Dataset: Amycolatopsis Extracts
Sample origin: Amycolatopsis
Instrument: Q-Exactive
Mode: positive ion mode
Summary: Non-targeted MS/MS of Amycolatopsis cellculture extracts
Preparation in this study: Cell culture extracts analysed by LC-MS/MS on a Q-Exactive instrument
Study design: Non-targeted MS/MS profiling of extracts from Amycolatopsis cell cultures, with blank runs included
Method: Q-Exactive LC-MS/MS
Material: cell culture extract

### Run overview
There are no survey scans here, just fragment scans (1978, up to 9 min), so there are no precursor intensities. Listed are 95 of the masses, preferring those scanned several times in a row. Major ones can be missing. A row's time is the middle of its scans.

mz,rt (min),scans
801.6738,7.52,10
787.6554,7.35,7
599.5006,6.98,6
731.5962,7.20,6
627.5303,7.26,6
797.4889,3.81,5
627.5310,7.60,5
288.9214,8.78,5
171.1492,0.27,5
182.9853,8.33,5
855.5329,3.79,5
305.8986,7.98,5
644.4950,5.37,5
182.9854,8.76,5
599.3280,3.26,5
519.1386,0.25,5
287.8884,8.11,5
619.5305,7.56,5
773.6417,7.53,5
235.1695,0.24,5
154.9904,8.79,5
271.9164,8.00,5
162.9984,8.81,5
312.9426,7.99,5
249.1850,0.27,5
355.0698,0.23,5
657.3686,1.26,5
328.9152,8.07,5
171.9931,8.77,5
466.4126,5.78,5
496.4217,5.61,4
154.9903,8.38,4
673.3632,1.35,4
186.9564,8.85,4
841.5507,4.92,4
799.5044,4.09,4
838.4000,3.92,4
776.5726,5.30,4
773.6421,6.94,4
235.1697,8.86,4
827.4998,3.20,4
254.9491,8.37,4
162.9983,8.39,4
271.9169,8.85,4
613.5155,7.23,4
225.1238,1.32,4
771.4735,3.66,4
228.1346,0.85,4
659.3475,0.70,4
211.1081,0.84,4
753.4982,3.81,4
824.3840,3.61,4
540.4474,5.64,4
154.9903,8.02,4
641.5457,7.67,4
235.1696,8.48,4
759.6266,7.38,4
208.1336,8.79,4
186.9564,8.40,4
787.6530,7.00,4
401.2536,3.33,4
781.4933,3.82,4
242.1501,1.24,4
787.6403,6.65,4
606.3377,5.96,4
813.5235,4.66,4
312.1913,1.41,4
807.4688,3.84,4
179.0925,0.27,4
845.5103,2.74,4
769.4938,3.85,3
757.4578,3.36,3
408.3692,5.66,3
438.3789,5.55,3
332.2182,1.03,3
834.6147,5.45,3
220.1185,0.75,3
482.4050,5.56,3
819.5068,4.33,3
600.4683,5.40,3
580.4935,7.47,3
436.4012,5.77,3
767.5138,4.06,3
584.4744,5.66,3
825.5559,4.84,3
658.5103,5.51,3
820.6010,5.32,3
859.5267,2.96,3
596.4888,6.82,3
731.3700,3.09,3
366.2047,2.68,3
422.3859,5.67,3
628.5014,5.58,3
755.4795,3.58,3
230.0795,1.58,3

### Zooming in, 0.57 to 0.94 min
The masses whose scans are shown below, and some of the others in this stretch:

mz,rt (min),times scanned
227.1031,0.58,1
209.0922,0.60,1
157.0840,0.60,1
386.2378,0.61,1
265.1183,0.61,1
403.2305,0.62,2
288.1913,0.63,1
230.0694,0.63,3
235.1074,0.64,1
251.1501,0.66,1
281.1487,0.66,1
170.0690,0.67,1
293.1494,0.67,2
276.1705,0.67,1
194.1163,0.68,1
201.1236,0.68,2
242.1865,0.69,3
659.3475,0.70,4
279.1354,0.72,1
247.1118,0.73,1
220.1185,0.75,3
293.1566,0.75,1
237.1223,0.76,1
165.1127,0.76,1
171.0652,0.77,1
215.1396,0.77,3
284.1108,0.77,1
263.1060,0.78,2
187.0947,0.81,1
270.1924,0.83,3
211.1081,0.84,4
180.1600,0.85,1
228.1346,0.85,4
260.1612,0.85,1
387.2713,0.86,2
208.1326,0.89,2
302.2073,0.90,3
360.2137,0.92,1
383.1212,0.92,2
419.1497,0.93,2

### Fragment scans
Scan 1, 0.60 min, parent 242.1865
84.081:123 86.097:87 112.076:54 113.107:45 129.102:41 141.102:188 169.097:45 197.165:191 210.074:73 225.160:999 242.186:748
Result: C12H24N3O2+; most likely C12H23N3O2 as [M+H]+. No structure assigned. Confidence 0.74.
Peaks:
242.186 = precursor
225.160 = C12H21N2O2+ (loss of NH3)
197.165 = C11H21N2O+ (loss of CH3NO)
169.097 = C8H13N2O2+ (loss of C4H11N)
141.102 = C7H13N2O+
129.102 = C6H13N2O+
113.107 = C6H13N2+
112.076 = C6H10NO+
86.097 = C5H12N+
84.081 = C5H10N+
Structure candidates for C12H23N3O2 [M+H]+, most likely first:
3-(4-aminobutyl)-6-(2-methylpropyl)piperazine-2,5-dione, CC(C)CC1NC(=O)C(CCCCN)NC1=O (0.40)
3-(4-aminobutyl)-6-[(2S)-butan-2-yl]piperazine-2,5-dione, CCC(C)C1NC(=O)C(CCCCN)NC1=O (in silico) (0.10)
none of these (0.50)

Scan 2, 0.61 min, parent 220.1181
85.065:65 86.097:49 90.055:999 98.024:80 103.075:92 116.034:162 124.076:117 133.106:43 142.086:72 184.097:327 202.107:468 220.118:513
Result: Level 2: pantothenic acid | C9H17NO5 | [M+H]+ | CC(C)(CO)C(O)C(=O)NCCC(=O)O.
Peaks:
220.118 = precursor
202.107 = C9H16NO4+ (loss of H2O)
184.097 = C9H14NO3+ (loss of 2 H2O)
142.086 = C7H12NO2+ (loss of C2H6O3)
124.076 = C7H10NO+
116.034 = C4H6NO3+ (*C(=O)NCCC(=O)O)
103.075 = C5H11O2+ (*C(O)C(C)(C)CO)
98.024 = C4H4NO2+
90.055 = C3H8NO2+
86.097 = C5H12N+
85.065 = C5H9O+

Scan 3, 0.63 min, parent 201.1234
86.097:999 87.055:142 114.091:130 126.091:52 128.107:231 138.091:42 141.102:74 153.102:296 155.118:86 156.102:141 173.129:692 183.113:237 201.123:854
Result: C9H17N2O3+; most likely C9H16N2O3 as [M+H]+. No structure assigned. Confidence 0.96. Likely class: Carboxylic acids and derivatives.
Peaks:
201.123 = precursor
183.113 = C9H15N2O2+ (loss of H2O)
173.129 = C8H17N2O2+ (loss of CO)
156.102 = C8H14NO2+ (loss of CH3NO)
155.118 = C8H15N2O+ (loss of CH2O2)
153.102 = C8H13N2O+ (loss of CH4O2)
141.102 = C7H13N2O+ (loss of C2H4O2)
138.091 = C8H12NO+ (loss of CH5NO2)
128.107 = C7H14NO+ (loss of C2H3NO2)
126.091 = C7H12NO+ (loss of C2H5NO2)
114.091 = C6H12NO+ (loss of C3H5NO2)
87.055 = C3H7N2O+
86.097 = C5H12N+

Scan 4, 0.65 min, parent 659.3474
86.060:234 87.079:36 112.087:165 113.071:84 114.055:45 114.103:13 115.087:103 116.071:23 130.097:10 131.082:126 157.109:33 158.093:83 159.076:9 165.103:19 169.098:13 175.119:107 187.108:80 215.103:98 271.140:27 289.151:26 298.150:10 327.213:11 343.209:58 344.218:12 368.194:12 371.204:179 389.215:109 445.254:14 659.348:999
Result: Fragments with one fitting formula: 165.103 C9H13N2O+, 131.082 C5H11N2O2+, 116.071 C5H10NO2+, 115.087 C5H11N2O+, 114.055 C5H8NO2+, 113.071 C5H9N2O+, 86.060 C4H8NO+. No confident formula. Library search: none.

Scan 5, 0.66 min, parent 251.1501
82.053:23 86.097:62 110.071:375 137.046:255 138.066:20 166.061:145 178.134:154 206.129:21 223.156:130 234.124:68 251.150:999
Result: Composition C12H19N4O2+; not identified further. Confidence 1.00.
Peaks:
251.150 = precursor
234.124 = C12H16N3O2+ (loss of NH3)
223.156 = C11H19N4O+ (loss of CO)
206.129 = C11H16N3O+ (loss of CH3NO)
178.134 = C10H16N3+ (loss of C2H3NO2)
166.061 = C7H8N3O2+ (loss of C5H11N)
138.066 = C6H8N3O+
137.046 = C5H5N4O+
110.071 = C5H8N3+
86.097 = C5H12N+

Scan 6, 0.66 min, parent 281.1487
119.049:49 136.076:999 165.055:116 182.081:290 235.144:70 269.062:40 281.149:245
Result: C14H21N2O4+; most likely C14H20N2O4 as [M+H]+. No structure assigned. Confidence 0.96. Likely class: Carboxylic acids and derivatives.
Peaks:
281.149 = precursor
235.144 = C13H19N2O2+ (loss of CH2O2)
182.081 = C9H12NO3+ (loss of C5H9NO)
165.055 = C9H9O3+
136.076 = C8H10NO+
119.049 = C8H7O+
Structure candidates for C14H20N2O4 [M+H]+, most likely first:
Val-Tyr, CC(C)C(N)C(=O)NC(Cc1ccc(O)cc1)C(=O)O (0.13)
2-(5-aminopentanoylamino)-3-(4-hydroxyphenyl)propanoic acid, NCCCCC(=O)NC(Cc1ccc(O)cc1)C(=O)O (0.09)
Tyrosyl-Valine, CC(C)C(NC(=O)C(N)Cc1ccc(O)cc1)C(=O)O (0.06)
none of these (0.72)

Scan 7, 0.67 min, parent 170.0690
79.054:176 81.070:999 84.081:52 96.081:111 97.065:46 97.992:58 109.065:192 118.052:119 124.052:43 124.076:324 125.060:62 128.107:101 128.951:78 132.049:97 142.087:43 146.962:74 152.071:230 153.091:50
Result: Fragments with one fitting formula: 125.060 C7H9O2+, 109.065 C7H9O+, 96.081 C6H10N+, 79.054 C6H7+. No confident formula. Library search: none.

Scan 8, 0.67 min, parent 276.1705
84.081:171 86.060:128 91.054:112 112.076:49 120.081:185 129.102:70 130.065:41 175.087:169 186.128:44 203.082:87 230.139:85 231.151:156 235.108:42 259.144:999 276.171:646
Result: Composition C15H22N3O2+; not identified further. Confidence 1.00. Likely class: Carboxylic acids and derivatives.
Peaks:
276.171 = precursor
259.144 = C15H19N2O2+ (loss of NH3)
203.082 = C11H11N2O2+ (loss of C4H11N)
186.128 = C13H16N+ (loss of C2H6N2O2)
175.087 = C10H11N2O+
130.065 = C9H8N+
129.102 = C6H13N2O+
120.081 = C8H10N+
112.076 = C6H10NO+
91.054 = C7H7+
86.060 = C4H8NO+
84.081 = C5H10N+
Structure candidates for C15H21N3O2 [M+H]+, most likely first:
3-(4-aminobutyl)-6-benzylpiperazine-2,5-dione, NCCCCC1NC(=O)C(Cc2ccccc2)NC1=O (0.41)
none of these (0.59)

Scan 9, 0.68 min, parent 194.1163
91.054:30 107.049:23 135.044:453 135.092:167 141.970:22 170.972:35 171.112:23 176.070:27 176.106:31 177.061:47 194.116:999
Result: Ion formula probably C9H17NNaO2+. The call may need more than this one scan.

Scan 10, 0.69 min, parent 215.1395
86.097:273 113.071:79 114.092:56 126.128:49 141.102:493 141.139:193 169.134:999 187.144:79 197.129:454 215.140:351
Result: Composition C10H19N2O3+; not identified further. Confidence 1.00.
Peaks:
215.140 = precursor
197.129 = C10H17N2O2+ (loss of H2O)
187.144 = C9H19N2O2+ (loss of CO)
169.134 = C9H17N2O+ (loss of CH2O2)
141.139 = C8H17N2+ (loss of C2H2O3)
141.102 = C7H13N2O+ (loss of C3H6O2)
126.128 = C8H16N+ (loss of C2H3NO3)
114.092 = C6H12NO+
113.071 = C5H9N2O+
86.097 = C5H12N+

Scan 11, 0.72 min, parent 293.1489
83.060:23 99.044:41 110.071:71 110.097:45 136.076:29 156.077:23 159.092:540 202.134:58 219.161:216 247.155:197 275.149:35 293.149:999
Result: Fragments with one fitting formula: 159.092 C10H11N2+, 136.076 C8H10NO+, 110.097 C7H12N+. Commonly read as 159.092 (tryptophan immonium), though other structures fit. No confident formula. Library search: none.

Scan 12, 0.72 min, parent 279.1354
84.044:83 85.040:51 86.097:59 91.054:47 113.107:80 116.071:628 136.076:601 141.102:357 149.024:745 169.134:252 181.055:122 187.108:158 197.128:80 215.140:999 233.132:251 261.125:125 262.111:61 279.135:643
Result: C14H19N2O4+; most likely C14H18N2O4 as [M+H]+. No structure assigned. Confidence 0.70.
Peaks:
279.135 = precursor
261.125 = C14H17N2O3+ (loss of H2O)
197.128 = C10H17N2O2+ (loss of C4H2O2)
187.108 = C8H15N2O3+ (loss of C6H4O)
149.024 = C8H5O3+
141.102 = C7H13N2O+
136.076 = C8H10NO+
116.071 = C5H10NO2+
113.107 = C6H13N2+
91.054 = C7H7+
86.097 = C5H12N+
85.040 = C3H5N2O+
84.044 = C4H6NO+

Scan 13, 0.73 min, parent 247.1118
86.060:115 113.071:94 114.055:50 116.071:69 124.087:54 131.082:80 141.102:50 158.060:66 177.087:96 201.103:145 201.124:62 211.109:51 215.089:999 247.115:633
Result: Fragments with one fitting formula: 131.082 C5H11N2O2+, 116.071 C5H10NO2+, 114.055 C5H8NO2+, 113.071 C5H9N2O+, 86.060 C4H8NO+. No confident formula. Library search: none.

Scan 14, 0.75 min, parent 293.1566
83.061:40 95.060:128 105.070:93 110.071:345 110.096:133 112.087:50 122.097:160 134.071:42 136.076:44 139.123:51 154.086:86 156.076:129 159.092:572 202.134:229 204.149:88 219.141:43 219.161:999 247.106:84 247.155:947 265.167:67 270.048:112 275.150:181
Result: Fragments with one fitting formula: 156.076 C6H10N3O2+, 122.097 C8H12N+, 110.096 C7H12N+, 110.071 C5H8N3+, 105.070 C8H9+, 95.060 C5H7N2+. Commonly read as 110.071 (histidine immonium), though other structures fit. No confident formula. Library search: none.

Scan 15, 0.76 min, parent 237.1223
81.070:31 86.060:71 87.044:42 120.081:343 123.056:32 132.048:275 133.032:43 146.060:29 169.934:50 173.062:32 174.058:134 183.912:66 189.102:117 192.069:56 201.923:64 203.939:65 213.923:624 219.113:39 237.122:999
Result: Ion formula probably C12H17N2O3+. This scan alone may not settle the call.

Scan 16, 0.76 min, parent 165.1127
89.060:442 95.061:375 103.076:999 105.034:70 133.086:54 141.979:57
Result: Tentatively Triethylene glycol monomethyl ether, COCCOCCOCCO (C7H16O4, [M+H]+). Confidence 0.70. Likely class: Organooxygen compounds.
Peaks:
133.086 = C6H13O3+ (loss of CH4O)
103.076 = C5H11O2+ (loss of C2H6O2)
89.060 = C4H9O2+ (loss of C3H8O2)
Structure candidates for C7H16O4 [M+H]+, most likely first:
Triethylene glycol monomethyl ether, COCCOCCOCCO (0.70)
none of these (0.30)

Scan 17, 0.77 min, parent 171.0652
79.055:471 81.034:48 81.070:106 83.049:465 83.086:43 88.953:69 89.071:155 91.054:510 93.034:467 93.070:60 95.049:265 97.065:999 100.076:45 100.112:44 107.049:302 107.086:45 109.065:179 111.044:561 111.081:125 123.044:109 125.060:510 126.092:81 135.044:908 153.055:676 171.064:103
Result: Composition C8H11O4+; not identified further. Confidence 1.00.
Peaks:
171.064 = precursor
153.055 = C8H9O3+ (loss of H2O)
135.044 = C8H7O2+ (loss of 2 H2O)
125.060 = C7H9O2+ (loss of CH2O2)
123.044 = C7H7O2+ (loss of CH4O2)
111.044 = C6H7O2+ (loss of C2H4O2)
109.065 = C7H9O+ (loss of CH2O3)
107.049 = C7H7O+ (loss of CH2O2 + H2O)
97.065 = C6H9O+ (loss of C2H2O3)
95.049 = C6H7O+ (loss of C2H4O3)
93.070 = C7H9+ (loss of CH2O4)
93.034 = C6H5O+ (loss of C2H6O3)
91.054 = C7H7+ (loss of CH4O4)
83.086 = C6H11+ (loss of C2O4)
83.049 = C5H7O+ (loss of C3H4O3)
81.070 = C6H9+ (loss of C2H2O4)
81.034 = C5H5O+ (loss of C3H6O3)
79.055 = C6H7+ (loss of C2H4O4)

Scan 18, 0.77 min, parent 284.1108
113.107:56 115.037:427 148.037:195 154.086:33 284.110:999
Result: Ion formula probably C11H19NNaO6+. Confidence 0.77.
Peaks:
284.110 = precursor
154.086 = C8H12NO2+
148.037 = C6H7NNaO2+
115.037 = C3H8NaO3+

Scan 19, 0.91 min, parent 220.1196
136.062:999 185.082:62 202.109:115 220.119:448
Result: Best structure, with high confidence: Zeatin, CC(=CCNc1nc[nH]c2ncnc1-2)CO (C10H13N5O, [M+H]+). Confidence 0.93. Likely class: Imidazopyrimidines.
Peaks:
220.119 = precursor
202.109 = C10H12N5+ (loss of H2O)
185.082 = C10H9N4+ (loss of H2O + NH3)
136.062 = C5H6N5+ protonated adenine
Structure candidates for C10H13N5O [M+H]+, most likely first:
Zeatin, CC(=CCNc1nc[nH]c2ncnc1-2)CO (0.93)
none of these (0.07)

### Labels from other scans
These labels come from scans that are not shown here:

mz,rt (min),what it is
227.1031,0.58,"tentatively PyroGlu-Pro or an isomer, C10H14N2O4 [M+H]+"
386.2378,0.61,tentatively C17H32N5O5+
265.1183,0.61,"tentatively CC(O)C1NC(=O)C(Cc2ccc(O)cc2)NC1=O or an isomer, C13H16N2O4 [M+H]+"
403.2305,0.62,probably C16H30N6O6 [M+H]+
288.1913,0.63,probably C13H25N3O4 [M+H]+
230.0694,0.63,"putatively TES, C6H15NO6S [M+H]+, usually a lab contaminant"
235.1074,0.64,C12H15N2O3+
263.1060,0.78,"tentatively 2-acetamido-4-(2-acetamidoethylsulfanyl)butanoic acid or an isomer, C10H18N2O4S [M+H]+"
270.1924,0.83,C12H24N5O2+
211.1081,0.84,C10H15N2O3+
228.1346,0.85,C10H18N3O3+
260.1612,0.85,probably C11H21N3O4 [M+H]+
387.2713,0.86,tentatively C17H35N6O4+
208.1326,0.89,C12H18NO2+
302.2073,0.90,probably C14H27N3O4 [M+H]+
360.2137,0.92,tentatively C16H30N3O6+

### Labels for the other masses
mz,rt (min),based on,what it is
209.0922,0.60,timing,probably [M+H-H2O]+ of the molecule that gives 227.1031 (tentatively PyroGlu-Pro or an isomer)
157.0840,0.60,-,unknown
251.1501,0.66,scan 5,C12H19N4O2+
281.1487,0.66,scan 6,probably C14H20N2O4 [M+H]+
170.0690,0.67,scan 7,unknown
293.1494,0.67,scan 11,unknown
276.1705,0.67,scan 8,C15H22N3O2+
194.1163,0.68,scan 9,tentatively C9H17NNaO2+
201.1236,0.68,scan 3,probably C9H16N2O3 [M+H]+
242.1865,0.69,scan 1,probably C12H23N3O2 [M+H]+
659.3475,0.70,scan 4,unknown
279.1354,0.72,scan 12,probably C14H18N2O4 [M+H]+
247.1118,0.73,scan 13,unknown
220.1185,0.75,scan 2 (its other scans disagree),"putatively pantothenic acid, C9H17NO5 [M+H]+"
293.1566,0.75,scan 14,unknown
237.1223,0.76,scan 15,tentatively C12H17N2O3+
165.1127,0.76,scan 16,"tentatively Triethylene glycol monomethyl ether, C7H16O4 [M+H]+, usually a lab contaminant"
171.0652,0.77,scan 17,C8H11O4+
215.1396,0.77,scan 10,C10H19N2O3+
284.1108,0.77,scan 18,tentatively C11H19NNaO6+
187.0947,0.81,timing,"probably [M+Na]+ of the molecule that gives 165.1127 (tentatively Triethylene glycol monomethyl ether), usually a lab contaminant"
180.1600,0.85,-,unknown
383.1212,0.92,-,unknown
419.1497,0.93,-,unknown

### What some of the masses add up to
- At 0.58 min, 2 masses probably come from one molecule, tentatively PyroGlu-Pro or an isomer (C10H14N2O4): 227.1031 [M+H]+ and 209.0922 [M+H-H2O]+.
- At 0.76 min, 2 masses probably come from one molecule, tentatively Triethylene glycol monomethyl ether (C7H16O4), usually a lab contaminant: 165.1127 [M+H]+ and 187.0947 [M+Na]+.